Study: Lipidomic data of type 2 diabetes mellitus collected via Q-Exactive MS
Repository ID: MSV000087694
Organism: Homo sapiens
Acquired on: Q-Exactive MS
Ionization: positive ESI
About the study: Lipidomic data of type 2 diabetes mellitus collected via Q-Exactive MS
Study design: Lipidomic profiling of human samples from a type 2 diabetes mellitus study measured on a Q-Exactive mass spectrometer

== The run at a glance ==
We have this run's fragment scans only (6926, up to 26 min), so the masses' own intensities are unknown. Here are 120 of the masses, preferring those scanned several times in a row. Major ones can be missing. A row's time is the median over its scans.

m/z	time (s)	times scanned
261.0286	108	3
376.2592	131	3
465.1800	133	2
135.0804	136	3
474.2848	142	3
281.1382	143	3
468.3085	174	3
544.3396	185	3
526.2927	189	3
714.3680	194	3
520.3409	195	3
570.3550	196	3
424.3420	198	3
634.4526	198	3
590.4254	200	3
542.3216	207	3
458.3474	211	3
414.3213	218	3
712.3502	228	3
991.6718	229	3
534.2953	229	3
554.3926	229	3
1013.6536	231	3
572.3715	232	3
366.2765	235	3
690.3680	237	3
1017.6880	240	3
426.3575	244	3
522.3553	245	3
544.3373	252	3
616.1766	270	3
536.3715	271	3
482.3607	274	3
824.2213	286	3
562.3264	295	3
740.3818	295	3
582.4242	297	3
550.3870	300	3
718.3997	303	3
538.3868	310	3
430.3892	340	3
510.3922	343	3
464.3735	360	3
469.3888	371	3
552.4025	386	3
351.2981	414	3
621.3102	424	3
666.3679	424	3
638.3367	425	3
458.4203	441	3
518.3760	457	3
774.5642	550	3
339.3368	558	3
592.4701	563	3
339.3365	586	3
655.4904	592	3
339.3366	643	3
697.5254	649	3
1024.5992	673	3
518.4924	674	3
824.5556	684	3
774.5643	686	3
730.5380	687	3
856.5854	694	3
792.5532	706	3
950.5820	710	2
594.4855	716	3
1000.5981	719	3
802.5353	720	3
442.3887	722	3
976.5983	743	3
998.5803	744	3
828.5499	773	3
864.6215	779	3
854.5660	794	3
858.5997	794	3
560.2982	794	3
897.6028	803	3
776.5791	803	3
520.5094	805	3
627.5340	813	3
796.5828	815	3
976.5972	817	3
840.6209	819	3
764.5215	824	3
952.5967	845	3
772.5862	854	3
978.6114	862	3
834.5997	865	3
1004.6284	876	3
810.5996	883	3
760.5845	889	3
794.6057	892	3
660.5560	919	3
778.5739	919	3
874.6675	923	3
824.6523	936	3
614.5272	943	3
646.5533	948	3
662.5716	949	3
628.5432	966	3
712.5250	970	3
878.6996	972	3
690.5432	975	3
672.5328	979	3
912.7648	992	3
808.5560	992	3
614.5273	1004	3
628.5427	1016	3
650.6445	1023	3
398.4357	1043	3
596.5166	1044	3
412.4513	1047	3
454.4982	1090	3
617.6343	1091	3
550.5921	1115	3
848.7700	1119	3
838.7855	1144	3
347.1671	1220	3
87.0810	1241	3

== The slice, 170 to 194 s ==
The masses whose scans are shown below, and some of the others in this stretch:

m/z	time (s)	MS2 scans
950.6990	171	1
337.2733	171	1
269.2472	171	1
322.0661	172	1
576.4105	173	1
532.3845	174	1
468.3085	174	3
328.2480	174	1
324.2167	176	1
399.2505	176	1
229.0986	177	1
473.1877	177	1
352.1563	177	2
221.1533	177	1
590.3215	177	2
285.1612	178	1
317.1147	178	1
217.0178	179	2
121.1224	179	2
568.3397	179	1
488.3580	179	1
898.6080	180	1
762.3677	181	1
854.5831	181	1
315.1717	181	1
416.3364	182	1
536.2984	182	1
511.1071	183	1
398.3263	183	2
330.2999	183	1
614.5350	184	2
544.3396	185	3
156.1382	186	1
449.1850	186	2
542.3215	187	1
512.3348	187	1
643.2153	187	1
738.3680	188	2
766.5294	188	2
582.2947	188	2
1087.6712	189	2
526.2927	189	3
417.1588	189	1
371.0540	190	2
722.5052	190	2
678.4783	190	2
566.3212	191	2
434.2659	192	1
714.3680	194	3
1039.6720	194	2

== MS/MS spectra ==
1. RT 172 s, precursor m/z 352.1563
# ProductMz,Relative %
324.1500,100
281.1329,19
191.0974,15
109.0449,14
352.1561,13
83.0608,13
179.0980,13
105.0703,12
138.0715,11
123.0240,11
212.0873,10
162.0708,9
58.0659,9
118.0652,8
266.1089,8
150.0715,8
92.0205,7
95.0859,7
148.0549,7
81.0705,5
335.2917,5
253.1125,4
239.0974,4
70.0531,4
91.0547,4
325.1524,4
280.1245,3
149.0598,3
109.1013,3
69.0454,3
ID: Small ions: 118.0652 C8H8N+, 105.0703 C8H9+, 95.0859 C7H11+, 83.0608 C4H7N2+, 58.0659 C3H8N+.

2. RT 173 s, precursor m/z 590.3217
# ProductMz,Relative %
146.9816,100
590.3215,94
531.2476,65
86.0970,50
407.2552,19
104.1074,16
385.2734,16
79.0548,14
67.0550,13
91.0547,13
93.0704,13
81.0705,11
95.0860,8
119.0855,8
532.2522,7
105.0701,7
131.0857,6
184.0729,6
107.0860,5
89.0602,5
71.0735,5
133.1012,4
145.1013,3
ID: Tentatively the lipid LPC 22:6 (C30H50NO7P, [M+Na]+). Estimated probability 0.60.
Fragment ions:
  590.3215: C30H50NNaO7P+ precursor
  407.2552: C18H41NaO6P+
  146.9816: C2H5NaO4P+
  131.0857: C10H11+
  119.0855: C9H11+
  107.0860: C8H11+
  105.0701: C8H9+
  104.1074: C5H14NO+
  95.0860: C7H11+
  93.0704: C7H9+
  91.0547: C7H7+
  86.0970: C5H12N+
  81.0705: C6H9+
  79.0548: C6H7+
  67.0550: C5H7+

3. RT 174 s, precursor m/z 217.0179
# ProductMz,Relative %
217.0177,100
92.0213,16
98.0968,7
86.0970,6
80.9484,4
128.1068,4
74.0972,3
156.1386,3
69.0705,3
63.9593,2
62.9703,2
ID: No confident match or formula.

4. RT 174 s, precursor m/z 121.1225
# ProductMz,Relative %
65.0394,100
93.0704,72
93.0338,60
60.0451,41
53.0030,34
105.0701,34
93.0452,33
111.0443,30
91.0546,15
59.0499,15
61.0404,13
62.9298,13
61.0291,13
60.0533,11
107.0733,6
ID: Not annotated.

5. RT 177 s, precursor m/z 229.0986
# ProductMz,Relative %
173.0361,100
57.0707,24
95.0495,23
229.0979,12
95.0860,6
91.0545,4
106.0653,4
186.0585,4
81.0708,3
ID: Ion C11H18O3P+, likely [M+H]+ of C11H17O3P; structure open. Estimated probability 0.85. Likely class: Benzene and substituted derivatives.
Ranked candidates for C11H17O3P [M+H]+:
  (4-tert-butylphenoxy)-methylphosphinic acid, CC(C)(C)c1ccc(OP(C)(=O)O)cc1: 10%
  [butoxy(methyl)phosphoryl]oxybenzene, CCCCOP(C)(=O)Oc1ccccc1: 5%
  none of these: 85%
Fragment ions:
  229.0979: C11H18O3P+ precursor
  173.0361: C7H10O3P+ (loss of C4H8)
  95.0860: C7H11+
  91.0545: C7H7+
  57.0707: C4H9+

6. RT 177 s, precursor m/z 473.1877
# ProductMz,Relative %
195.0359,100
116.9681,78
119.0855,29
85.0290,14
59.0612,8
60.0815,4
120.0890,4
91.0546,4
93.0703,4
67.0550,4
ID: Small ions: 119.0855 C9H11+, 85.0290 C4H5O2+.

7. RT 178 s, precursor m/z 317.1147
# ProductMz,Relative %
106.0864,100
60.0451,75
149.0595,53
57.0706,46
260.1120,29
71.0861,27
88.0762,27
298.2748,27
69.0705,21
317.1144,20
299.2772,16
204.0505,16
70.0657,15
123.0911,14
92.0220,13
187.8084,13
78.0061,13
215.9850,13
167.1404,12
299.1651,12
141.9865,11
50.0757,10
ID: Small ions: 106.0864 C4H12NO2+, 88.0762 C4H10NO+, 71.0861 C5H11+, 70.0657 C4H8N+, 69.0705 C5H9+, 60.0451 C2H6NO+. Possible markers: 70.0657 (proline immonium).

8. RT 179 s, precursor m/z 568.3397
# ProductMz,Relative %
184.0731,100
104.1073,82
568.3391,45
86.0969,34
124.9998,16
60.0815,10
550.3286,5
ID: Appears at about the same time as scan 2, and together they fit one molecule, C30H50NO7P, as [M+Na]+ there and [M+H]+ here. Level 3: LPC 22:6 | C30H50NO7P | [M+H]+. The chain is known only by its carbons and double bonds.
Fragment ions:
  568.3391: C30H51NO7P+ precursor
  184.0731: C5H15NO4P+
  124.9998: C2H6O4P+
  104.1073: C5H14NO+
  86.0969: C5H12N+
  60.0815: C3H10N+

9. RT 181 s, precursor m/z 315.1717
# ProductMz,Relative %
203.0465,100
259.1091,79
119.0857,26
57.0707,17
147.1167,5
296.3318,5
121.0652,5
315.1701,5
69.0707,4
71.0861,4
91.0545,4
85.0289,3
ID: Ion C16H28O4P+, likely [M+H]+ of C16H27O4P; structure open. Estimated probability 0.96. Likely class: Organic phosphoric acids and derivatives.
Ranked candidates for C16H27O4P [M+H]+:
  COP(=O)(OC)Oc1ccc(C(C)(C)C)cc1C(C)(C)C (in silico): 19%
  none of these: 81%
Fragment ions:
  315.1701: C16H28O4P+ precursor
  203.0465: C8H12O4P+
  147.1167: C11H15+
  121.0652: C8H9O+
  119.0857: C9H11+
  69.0707: C5H9+
  57.0707: C4H9+

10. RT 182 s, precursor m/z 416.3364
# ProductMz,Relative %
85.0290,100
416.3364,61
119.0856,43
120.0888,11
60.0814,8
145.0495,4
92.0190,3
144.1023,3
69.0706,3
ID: Level 3: CAR 16:0;O | C23H45NO5 | [M+H]+.
Fragment ions:
  416.3364: C23H46NO5+ precursor
  119.0856: C9H11+
  85.0290: C4H5O2+
  60.0814: C3H10N+

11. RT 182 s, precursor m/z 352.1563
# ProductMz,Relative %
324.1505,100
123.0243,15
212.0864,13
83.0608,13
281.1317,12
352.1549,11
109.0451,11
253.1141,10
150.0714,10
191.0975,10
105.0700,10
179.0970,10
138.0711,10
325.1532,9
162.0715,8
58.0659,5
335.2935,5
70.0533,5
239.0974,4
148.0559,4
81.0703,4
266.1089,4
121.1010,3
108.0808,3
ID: Small ions: 105.0700 C8H9+, 83.0608 C4H7N2+, 58.0659 C3H8N+.

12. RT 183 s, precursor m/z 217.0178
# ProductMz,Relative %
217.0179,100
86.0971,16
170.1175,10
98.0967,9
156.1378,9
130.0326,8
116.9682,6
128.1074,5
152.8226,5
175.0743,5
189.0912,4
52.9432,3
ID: Unknown.

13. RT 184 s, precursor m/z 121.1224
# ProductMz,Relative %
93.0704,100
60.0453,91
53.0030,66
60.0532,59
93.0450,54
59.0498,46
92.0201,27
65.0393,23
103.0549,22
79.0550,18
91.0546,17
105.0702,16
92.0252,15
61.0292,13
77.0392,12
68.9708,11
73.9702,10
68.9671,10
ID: No annotation.

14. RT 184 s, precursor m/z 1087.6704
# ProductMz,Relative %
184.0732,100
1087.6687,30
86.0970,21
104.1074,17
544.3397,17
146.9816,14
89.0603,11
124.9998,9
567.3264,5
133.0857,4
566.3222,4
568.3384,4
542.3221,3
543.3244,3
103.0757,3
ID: Ion formula probably C56H101N2O14P2+. Estimated probability 0.59.
Fragment ions:
  1087.6687: C56H101N2O14P2+ precursor
  184.0732: C5H15NO4P+
  124.9998: C2H6O4P+
  104.1074: C5H14NO+
  86.0970: C5H12N+

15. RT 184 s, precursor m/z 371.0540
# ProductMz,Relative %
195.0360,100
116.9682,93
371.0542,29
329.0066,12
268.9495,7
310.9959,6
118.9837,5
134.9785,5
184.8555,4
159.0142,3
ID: Likely metal adduct ion. Estimated probability 0.78.

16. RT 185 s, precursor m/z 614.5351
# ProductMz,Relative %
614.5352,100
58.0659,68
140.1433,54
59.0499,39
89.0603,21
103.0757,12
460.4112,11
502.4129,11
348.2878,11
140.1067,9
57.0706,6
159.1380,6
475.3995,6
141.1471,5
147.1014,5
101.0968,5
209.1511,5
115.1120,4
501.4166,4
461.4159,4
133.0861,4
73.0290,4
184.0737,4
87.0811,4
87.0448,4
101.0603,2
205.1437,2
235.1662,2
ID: Ion formula probably C36H72NO6+. The call may need more than this one scan. Estimated probability 0.71.
Fragment ions:
  614.5352: C36H72NO6+ precursor
  502.4129: C28H56NO6+
  501.4166: C29H57O6+
  475.3995: C27H55O6+
  159.1380: C9H19O2+
  147.1014: C7H15O3+
  115.1120: C7H15O+
  103.0757: C5H11O2+
  101.0968: C6H13O+
  87.0811: C5H11O+
  87.0448: C4H7O2+
  73.0290: C3H5O2+
  59.0499: C3H7O+
  57.0706: C4H9+

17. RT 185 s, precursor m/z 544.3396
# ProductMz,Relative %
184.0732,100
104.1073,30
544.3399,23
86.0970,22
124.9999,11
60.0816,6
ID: Fragments are those of a lysophosphatidylcholine. Mass fits LPC 20:4, C28H50NO7P, as [M+H]+. Double-bond position and branching are not determined.
Fragment ions:
  544.3399: C28H51NO7P+ precursor
  184.0732: C5H15NO4P+
  124.9999: C2H6O4P+
  104.1073: C5H14NO+
  86.0970: C5H12N+
  60.0816: C3H10N+

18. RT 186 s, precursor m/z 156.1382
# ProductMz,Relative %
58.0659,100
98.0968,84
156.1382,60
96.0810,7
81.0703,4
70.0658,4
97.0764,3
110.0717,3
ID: [M+H]+ of C9H17NO; best candidate, uncertain: Triacetonamine, CC1(C)CC(=O)CC(C)(C)N1. Estimated probability 0.66.
Ranked candidates for C9H17NO [M+H]+:
  Triacetonamine, CC1(C)CC(=O)CC(C)(C)N1: 66%
  none of these: 34%
Fragment ions:
  156.1382: C9H18NO+ precursor
  98.0968: C6H12N+ (loss of C3H6O)
  96.0810: C6H10N+ (loss of C3H8O)
  81.0703: C6H9+ (loss of C3H9NO)
  58.0659: C3H8N+ (loss of C6H10O)

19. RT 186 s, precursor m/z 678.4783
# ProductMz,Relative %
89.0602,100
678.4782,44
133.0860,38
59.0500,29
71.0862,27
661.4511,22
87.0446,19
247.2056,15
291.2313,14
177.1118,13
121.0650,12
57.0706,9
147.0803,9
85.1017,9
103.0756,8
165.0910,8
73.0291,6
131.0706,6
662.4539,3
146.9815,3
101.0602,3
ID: Ion C35H68NO11+, likely [M+NH4]+ of C35H64O11; structure open. Estimated probability 0.95. Likely class: Phenol ethers.
Ranked candidates for C35H64O11 [M+NH4]+:
  CCCCCCCCCc1ccc(OCCOCCOCCOCCOCCOCCOCCOCCOCCOCCO)cc1: 29%
  CCCCCCC(C)(C)c1ccc(OCCOCCOCCOCCOCCOCCOCCOCCOCCOCCO)cc1: 14%
  CC(C)C(C)CC(C)(C)c1ccc(OCCOCCOCCOCCOCCOCCOCCOCCOCCOCCO)cc1: 6%
  CC(C)CCCCCCc1ccc(OCCOCCOCCOCCOCCOCCOCCOCCOCCOCCO)cc1: 3%
  none of these: 48%
Fragment ions:
  678.4782: C35H68NO11+ precursor
  247.2056: C17H27O+
  177.1118: C8H17O4+
  165.0910: C10H13O2+
  147.0803: C10H11O+
  133.0860: C6H13O3+
  131.0706: C6H11O3+
  121.0650: C8H9O+
  103.0756: C5H11O2+
  89.0602: C4H9O2+
  87.0446: C4H7O2+
  85.1017: C6H13+
  73.0291: C3H5O2+
  71.0862: C5H11+
  59.0500: C3H7O+
  57.0706: C4H9+

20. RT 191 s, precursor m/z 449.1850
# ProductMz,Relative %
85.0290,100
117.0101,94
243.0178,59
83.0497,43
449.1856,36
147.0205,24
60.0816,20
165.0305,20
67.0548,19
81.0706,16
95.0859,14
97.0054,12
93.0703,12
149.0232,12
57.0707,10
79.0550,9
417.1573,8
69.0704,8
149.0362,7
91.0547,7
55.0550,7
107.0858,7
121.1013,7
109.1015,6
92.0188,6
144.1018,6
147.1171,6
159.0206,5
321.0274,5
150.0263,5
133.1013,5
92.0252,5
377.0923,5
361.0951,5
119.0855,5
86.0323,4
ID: Small ions: 147.1171 C11H15+, 133.1013 C10H13+, 121.1013 C9H13+, 109.1015 C8H13+, 107.0858 C8H11+, 95.0859 C7H11+, 93.0703 C7H9+, 91.0547 C7H7+, 85.0290 C4H5O2+, 83.0497 C5H7O+, 81.0706 C6H9+, 79.0550 C6H7+, 69.0704 C5H9+, 67.0548 C5H7+. Possible markers: 85.0290 (the acylcarnitine marker).

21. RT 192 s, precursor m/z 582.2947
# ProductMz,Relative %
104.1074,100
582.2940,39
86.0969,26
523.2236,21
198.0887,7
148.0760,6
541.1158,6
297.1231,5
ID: Appears at about the same time as scan 17, and together they fit one molecule, C28H50NO7P, as [M+H]+ there and [M+K]+ here. The ion is then C28H50KNO7P+.
Fragment ions:
  582.2940: C28H50KNO7P+ precursor
  523.2236: C25H41KO7P+ (loss of C3H9N)
  198.0887: C6H17NO4P+
  148.0760: C9H10NO+
  104.1074: C5H14NO+
  86.0969: C5H12N+

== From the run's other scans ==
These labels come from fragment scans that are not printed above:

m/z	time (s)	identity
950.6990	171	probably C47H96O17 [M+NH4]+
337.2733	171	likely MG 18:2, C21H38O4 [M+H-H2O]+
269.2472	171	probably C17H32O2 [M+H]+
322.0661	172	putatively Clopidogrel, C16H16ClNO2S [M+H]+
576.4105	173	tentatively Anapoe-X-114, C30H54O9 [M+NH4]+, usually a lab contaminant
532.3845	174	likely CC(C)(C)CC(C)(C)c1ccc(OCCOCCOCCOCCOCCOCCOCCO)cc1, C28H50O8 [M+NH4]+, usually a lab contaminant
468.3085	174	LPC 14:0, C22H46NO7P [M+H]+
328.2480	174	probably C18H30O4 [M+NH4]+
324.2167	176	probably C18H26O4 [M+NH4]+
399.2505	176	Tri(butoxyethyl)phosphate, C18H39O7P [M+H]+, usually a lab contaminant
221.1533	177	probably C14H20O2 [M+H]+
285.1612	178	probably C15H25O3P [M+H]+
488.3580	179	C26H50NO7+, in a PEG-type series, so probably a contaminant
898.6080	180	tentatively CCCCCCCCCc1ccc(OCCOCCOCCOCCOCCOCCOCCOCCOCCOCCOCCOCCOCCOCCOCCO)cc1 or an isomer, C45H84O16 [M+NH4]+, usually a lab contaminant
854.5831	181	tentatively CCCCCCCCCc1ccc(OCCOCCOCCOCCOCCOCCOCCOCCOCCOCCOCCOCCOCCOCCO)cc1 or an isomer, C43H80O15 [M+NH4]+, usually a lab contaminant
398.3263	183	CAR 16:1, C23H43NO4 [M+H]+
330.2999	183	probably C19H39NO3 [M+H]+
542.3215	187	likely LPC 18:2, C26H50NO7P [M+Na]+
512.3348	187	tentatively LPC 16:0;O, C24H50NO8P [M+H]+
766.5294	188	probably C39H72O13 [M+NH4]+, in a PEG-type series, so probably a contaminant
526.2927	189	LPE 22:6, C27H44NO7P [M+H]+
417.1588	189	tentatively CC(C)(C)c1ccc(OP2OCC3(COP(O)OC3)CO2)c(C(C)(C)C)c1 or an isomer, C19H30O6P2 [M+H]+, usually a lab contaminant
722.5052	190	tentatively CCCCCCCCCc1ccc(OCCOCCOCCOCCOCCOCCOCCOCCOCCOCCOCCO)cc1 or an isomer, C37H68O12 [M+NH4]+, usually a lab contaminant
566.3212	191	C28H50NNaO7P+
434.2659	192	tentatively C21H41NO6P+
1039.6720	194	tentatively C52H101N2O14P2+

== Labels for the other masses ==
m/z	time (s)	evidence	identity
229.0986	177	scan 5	probably C11H17O3P [M+H]+
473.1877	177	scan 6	unknown
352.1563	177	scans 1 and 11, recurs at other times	unknown (perhaps background, or a peak's tail)
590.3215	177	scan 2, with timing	probably [M+Na]+ of the molecule that gives 568.3397 (LPC 22:6)
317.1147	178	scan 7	unknown
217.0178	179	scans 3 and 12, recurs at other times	unknown (perhaps background, or a peak's tail)
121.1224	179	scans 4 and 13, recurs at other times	unknown (perhaps background, or a peak's tail)
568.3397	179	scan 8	LPC 22:6, C30H50NO7P [M+H]+
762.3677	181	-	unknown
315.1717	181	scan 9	probably C16H27O4P [M+H]+
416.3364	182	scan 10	CAR 16:0;O, C23H45NO5 [M+H]+
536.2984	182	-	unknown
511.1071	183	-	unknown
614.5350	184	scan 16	tentatively C36H72NO6+
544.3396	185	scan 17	LPC 20:4, C28H50NO7P [M+H]+
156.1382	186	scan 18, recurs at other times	tentatively Triacetonamine, C9H17NO [M+H]+, usually a lab contaminant (perhaps background, or a peak's tail)
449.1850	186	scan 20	unknown
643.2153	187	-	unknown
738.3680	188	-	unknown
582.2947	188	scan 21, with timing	probably [M+K]+ of the molecule that gives 544.3396 (LPC 20:4)
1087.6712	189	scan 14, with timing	probably [2M+H]+ of the molecule that gives 544.3396 (LPC 20:4)
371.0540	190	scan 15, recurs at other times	probably a metal adduct ion (perhaps background, or a peak's tail)
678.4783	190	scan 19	probably C35H64O11 [M+NH4]+, in a PEG-type series, so probably a contaminant
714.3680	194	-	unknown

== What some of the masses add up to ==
- At 179 s, 2 masses probably come from one molecule, LPC 22:6 (C30H50NO7P): 568.3397 [M+H]+ and 590.3215 [M+Na]+.
- At 185 s, 3 masses probably come from one molecule, LPC 20:4 (C28H50NO7P): 544.3396 [M+H]+, 582.2947 [M+K]+ and 1087.6712 [2M+H]+.